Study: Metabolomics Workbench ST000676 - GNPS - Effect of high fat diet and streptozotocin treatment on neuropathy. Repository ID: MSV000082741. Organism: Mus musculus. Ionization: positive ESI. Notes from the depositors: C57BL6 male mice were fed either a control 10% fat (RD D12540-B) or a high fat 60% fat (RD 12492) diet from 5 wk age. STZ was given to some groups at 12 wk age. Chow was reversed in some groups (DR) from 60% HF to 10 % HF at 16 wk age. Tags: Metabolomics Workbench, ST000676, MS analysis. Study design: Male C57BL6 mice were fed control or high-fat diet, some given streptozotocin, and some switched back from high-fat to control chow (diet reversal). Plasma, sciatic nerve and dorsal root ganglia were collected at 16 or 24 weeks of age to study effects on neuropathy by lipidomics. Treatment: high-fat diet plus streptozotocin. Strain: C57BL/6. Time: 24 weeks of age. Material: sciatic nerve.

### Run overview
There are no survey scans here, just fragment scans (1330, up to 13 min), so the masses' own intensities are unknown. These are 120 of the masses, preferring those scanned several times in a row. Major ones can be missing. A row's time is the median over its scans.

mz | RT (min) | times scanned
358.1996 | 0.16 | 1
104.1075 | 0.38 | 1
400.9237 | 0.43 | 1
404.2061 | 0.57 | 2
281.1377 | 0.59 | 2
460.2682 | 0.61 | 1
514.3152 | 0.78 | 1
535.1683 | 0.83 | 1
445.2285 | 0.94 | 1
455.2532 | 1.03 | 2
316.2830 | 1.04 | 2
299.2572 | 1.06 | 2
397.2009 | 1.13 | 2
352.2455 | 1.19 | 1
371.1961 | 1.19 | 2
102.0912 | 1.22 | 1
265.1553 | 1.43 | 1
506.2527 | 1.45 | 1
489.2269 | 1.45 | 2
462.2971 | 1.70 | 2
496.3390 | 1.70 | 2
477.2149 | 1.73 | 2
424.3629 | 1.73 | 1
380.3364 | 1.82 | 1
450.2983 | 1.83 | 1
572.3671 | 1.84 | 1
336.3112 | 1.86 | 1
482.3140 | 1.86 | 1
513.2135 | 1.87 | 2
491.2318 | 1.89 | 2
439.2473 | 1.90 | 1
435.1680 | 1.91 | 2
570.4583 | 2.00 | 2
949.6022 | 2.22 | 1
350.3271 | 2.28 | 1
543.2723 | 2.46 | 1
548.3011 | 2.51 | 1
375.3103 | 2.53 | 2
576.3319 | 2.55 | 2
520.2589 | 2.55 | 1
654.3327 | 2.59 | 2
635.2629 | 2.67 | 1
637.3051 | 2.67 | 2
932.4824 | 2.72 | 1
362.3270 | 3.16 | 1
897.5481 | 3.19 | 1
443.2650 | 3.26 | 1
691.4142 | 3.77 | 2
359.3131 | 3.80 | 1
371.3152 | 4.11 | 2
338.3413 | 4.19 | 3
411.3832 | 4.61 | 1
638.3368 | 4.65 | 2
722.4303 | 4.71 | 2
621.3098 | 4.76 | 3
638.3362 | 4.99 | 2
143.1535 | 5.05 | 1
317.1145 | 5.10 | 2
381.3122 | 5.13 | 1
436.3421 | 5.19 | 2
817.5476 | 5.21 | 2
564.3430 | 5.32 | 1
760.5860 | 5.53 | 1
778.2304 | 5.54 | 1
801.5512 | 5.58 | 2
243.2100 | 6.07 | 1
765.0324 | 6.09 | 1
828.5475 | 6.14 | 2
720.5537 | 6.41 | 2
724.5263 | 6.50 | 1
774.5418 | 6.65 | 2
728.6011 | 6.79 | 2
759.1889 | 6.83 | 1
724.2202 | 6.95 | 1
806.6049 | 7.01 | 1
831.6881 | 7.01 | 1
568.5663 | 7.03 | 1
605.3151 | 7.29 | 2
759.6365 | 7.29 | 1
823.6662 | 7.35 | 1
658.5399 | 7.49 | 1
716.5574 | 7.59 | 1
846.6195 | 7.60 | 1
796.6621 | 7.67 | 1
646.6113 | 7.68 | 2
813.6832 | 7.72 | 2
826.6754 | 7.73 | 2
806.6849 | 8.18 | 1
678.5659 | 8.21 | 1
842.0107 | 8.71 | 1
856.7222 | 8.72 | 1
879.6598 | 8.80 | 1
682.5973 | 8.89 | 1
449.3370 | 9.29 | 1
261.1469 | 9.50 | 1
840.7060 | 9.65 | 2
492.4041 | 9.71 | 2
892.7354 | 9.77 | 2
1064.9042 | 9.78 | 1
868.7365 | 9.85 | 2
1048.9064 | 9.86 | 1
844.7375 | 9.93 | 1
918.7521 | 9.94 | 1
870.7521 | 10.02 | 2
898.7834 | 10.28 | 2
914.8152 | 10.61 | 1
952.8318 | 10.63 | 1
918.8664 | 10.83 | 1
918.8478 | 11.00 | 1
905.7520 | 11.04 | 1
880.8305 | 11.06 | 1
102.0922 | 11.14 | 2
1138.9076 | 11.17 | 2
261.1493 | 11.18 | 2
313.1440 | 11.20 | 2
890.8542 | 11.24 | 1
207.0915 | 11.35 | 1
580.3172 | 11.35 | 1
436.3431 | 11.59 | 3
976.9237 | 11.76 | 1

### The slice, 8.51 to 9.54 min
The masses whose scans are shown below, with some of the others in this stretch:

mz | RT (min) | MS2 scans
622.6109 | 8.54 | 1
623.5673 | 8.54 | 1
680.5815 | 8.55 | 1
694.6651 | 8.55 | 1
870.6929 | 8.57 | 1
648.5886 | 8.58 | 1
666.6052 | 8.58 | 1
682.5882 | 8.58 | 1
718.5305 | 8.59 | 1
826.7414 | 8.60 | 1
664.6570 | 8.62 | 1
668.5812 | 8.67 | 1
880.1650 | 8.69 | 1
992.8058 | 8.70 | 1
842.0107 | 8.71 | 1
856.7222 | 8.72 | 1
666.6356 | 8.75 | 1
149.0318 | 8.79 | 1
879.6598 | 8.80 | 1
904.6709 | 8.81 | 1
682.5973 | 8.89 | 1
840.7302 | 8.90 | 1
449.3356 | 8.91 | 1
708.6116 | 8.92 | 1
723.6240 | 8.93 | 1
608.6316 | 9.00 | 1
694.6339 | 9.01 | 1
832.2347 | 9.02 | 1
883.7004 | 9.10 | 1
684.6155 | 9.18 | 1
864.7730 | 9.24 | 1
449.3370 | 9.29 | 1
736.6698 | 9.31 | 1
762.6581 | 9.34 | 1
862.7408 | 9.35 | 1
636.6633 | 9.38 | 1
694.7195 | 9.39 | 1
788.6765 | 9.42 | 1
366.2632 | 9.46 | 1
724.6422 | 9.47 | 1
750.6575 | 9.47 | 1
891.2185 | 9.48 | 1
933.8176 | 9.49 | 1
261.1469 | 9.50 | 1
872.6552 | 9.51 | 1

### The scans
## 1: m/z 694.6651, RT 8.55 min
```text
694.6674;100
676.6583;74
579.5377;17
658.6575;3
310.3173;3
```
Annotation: Reads as inorganic or metal-containing ion. This scan alone may not settle the call. Confidence 0.78.

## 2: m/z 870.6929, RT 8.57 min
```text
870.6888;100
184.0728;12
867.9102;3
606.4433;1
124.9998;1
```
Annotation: C50H97NO8P+; most likely C50H96NO8P as [M+H]+. No structure assigned. Confidence 0.94. Class: Glycerophospholipids.
Annotated peaks: m/z 870.6888 C50H97NO8P+ precursor; m/z 184.0728 C5H15NO4P+; m/z 124.9998 C2H6O4P+

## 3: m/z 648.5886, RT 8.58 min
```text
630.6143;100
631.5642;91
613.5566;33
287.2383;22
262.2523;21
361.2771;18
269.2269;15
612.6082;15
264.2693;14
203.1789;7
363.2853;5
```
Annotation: The ion is C41H78NO4+. Confidence 0.97. Class: Glycerolipids.
Annotated peaks: m/z 631.5642 C41H75O4+; m/z 613.5566 C41H73O3+; m/z 269.2269 C20H29+; m/z 264.2693 C18H34N+; m/z 262.2523 C18H32N+; m/z 203.1789 C15H23+

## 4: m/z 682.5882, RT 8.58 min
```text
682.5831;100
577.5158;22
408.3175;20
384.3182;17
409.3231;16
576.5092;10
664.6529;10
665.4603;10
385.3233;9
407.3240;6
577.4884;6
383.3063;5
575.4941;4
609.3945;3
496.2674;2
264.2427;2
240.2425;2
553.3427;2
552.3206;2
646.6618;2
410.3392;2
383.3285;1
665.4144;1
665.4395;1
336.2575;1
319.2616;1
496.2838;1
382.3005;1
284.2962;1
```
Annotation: Best ion formula, uncertain: C41H78NO6+. What was isolated is the M+2 isotope of that ion.

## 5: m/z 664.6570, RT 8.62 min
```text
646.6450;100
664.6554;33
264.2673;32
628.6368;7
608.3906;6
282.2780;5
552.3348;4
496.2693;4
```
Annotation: Level 3: Cer 18:1;O2/25:0 | C43H85NO3 | [M+H]+. Double-bond positions are not determined.
Annotated peaks: m/z 664.6554 C43H86NO3+ precursor; m/z 628.6368 C43H82NO+; m/z 282.2780 C18H36NO+; m/z 264.2673 C18H34N+

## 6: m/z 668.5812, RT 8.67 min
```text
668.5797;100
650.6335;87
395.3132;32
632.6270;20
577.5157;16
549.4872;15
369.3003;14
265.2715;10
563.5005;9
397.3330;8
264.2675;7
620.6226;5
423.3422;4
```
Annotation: Best ion formula, uncertain: C40H78NO6+. This spectrum alone may not be enough to confirm it.

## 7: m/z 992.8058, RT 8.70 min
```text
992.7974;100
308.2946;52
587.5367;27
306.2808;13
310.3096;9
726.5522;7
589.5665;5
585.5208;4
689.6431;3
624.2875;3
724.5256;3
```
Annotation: C59H111NO8P+; most likely C59H110NO8P as [M+H]+. No structure assigned. Confidence 0.75. Class: Glycerophospholipids.
Annotated peaks: m/z 992.7974 C59H111NO8P+ precursor; m/z 726.5522 C42H79O7P+•; m/z 724.5256 C41H75NO7P+; m/z 689.6431 C45H85O4+; m/z 589.5665 C36H78O3P+; m/z 587.5367 C39H71O3+; m/z 585.5208 C39H69O3+; m/z 310.3096 C20H40NO+; m/z 308.2946 C20H38NO+

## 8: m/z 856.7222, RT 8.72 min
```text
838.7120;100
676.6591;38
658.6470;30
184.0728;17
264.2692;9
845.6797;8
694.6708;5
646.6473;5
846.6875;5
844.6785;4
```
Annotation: A weak lead: HexCer 44:1;O3, C50H97NO9, [M+H]+. Confidence 0.50.
Annotated peaks: m/z 838.7120 C50H96NO8+; m/z 694.6708 C44H88NO4+; m/z 676.6591 C44H86NO3+; m/z 658.6470 C44H84NO2+; m/z 646.6473 C43H84NO2+; m/z 264.2692 C18H34N+

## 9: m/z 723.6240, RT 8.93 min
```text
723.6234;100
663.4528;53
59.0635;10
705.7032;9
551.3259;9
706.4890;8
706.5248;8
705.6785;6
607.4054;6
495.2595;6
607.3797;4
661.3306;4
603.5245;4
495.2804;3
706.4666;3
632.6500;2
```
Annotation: Best ion formula, uncertain: C43H83N2O6+. Another ion of the same compound would help confirm this.

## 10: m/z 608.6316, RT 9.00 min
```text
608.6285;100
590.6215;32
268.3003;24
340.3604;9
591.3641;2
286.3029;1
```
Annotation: Precursor loses H2O to 590.6215. Formula candidates: C40H82NO2+ 0.96. The first would be C40H81NO2 as [M+H]+. If C40H82NO2+: fragments: 590.6215 C40H80NO+, 268.3003 C18H38N+. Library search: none.

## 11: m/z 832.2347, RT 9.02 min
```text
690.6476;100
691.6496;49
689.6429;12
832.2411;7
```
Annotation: Reads as siloxane background ion. This scan alone may not settle the call. Confidence 0.93.

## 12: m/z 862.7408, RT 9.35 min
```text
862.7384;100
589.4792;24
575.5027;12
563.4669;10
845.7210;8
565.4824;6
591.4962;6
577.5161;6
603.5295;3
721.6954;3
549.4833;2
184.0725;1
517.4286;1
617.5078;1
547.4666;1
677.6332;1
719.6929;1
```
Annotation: Best ion formula, uncertain: C53H98NO7+.

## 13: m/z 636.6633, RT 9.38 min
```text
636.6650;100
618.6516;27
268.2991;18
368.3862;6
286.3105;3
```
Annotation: Tentatively N-[(2S,3R)-3-hydroxyoctadecan-2-yl]tetracosanamide, CCCCCCCCCCCCCCCCCCCCCCCC(=O)NC(C)C(O)CCCCCCCCCCCCCCC or a related isomer (C42H85NO2, [M+H]+). Confidence 0.53.
Annotated peaks: m/z 636.6650 C42H86NO2+ precursor; m/z 618.6516 C42H84NO+; m/z 368.3862 C24H50NO+; m/z 286.3105 C18H40NO+; m/z 268.2991 C18H38N+

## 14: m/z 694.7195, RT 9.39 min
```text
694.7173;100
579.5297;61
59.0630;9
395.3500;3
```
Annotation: Reads as inorganic or metal-containing ion. Confidence 0.80.

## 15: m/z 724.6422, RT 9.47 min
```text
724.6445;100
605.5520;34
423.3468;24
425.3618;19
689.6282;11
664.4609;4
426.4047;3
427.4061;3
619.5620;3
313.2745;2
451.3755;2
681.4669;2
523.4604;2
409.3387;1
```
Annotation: The ion is C44H86NO6+. Confidence 0.96. Class: Glycerolipids.
Annotated peaks: m/z 724.6445 C44H86NO6+ precursor; m/z 689.6282 C44H83NO4+•; m/z 619.5620 C40H75O4+; m/z 451.3755 C28H51O4+; m/z 425.3618 C26H49O4+; m/z 423.3468 C26H47O4+; m/z 313.2745 C19H37O3+

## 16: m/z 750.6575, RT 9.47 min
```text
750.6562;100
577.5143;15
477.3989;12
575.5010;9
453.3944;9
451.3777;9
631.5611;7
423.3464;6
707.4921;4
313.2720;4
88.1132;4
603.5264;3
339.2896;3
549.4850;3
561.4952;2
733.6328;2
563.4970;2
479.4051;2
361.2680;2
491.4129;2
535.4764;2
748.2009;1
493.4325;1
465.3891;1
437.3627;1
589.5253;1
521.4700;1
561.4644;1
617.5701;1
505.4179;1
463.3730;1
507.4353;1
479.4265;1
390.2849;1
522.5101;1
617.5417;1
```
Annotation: Best ion formula, uncertain: C46H88NO6+. This scan alone may not settle the call.

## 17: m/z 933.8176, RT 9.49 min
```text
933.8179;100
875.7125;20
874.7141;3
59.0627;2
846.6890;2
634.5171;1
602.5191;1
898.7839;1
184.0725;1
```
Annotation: Best ion formula, uncertain: C57H109N2O7+. Another ion of the same compound would help confirm this.

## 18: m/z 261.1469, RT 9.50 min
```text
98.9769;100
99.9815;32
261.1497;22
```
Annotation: Best ion formula, uncertain: C16H21O3+. Possibly formed in the source.

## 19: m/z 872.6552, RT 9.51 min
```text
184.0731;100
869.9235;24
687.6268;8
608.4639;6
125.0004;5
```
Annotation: ether phosphatidylcholine; PC O-44:8; C52H90NO7P; [M+H]+.
Annotated peaks: m/z 687.6268 C45H83O4+; m/z 184.0731 C5H15NO4P+; m/z 125.0004 C2H6O4P+

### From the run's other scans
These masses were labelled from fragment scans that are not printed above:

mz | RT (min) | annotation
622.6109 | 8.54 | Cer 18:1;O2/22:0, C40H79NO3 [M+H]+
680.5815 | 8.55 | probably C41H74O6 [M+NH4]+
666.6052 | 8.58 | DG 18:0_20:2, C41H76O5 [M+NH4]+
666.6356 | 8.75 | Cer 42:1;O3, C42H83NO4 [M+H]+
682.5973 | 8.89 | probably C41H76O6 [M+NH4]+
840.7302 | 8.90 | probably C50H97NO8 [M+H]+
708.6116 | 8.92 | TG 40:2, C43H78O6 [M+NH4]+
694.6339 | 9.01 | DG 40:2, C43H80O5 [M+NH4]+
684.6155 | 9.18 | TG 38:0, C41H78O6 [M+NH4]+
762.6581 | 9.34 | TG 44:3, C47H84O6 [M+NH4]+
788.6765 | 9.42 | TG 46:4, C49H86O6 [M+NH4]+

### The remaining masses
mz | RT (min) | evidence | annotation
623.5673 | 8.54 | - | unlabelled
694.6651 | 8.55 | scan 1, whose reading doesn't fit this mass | unlabelled
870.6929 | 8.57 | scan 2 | probably C50H96NO8P [M+H]+
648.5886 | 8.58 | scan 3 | C41H78NO4+
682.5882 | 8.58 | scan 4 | perhaps an isotope peak of C41H78NO6+
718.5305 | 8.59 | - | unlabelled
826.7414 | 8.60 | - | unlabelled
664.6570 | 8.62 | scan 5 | Cer 18:1;O2/25:0, C43H85NO3 [M+H]+
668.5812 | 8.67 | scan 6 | tentatively C40H78NO6+
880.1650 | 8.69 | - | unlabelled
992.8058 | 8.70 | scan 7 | probably C59H110NO8P [M+H]+
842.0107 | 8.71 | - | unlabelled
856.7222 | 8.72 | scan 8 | tentatively HexCer 44:1;O3, C50H97NO9 [M+H]+
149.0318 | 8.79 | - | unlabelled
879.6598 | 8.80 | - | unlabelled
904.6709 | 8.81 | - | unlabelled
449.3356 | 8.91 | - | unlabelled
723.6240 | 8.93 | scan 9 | tentatively C43H83N2O6+
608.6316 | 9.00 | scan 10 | unlabelled
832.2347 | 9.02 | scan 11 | probably a siloxane background ion
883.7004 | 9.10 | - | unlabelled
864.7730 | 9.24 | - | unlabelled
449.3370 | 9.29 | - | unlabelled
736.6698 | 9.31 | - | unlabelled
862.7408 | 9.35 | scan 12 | perhaps an isotope peak of C53H98NO7+
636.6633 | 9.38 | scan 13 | tentatively N-[(2S,3R)-3-hydroxyoctadecan-2-yl]tetracosanamide or an isomer, C42H85NO2 [M+H]+
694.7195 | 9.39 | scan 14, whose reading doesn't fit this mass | unlabelled
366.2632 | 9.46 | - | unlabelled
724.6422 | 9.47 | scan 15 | C44H86NO6+
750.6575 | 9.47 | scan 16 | tentatively C46H88NO6+
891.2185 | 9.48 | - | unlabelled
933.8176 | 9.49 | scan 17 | tentatively C57H109N2O7+
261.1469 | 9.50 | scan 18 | tentatively C16H21O3+
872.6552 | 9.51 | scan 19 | PC O-44:8, C52H90NO7P [M+H]+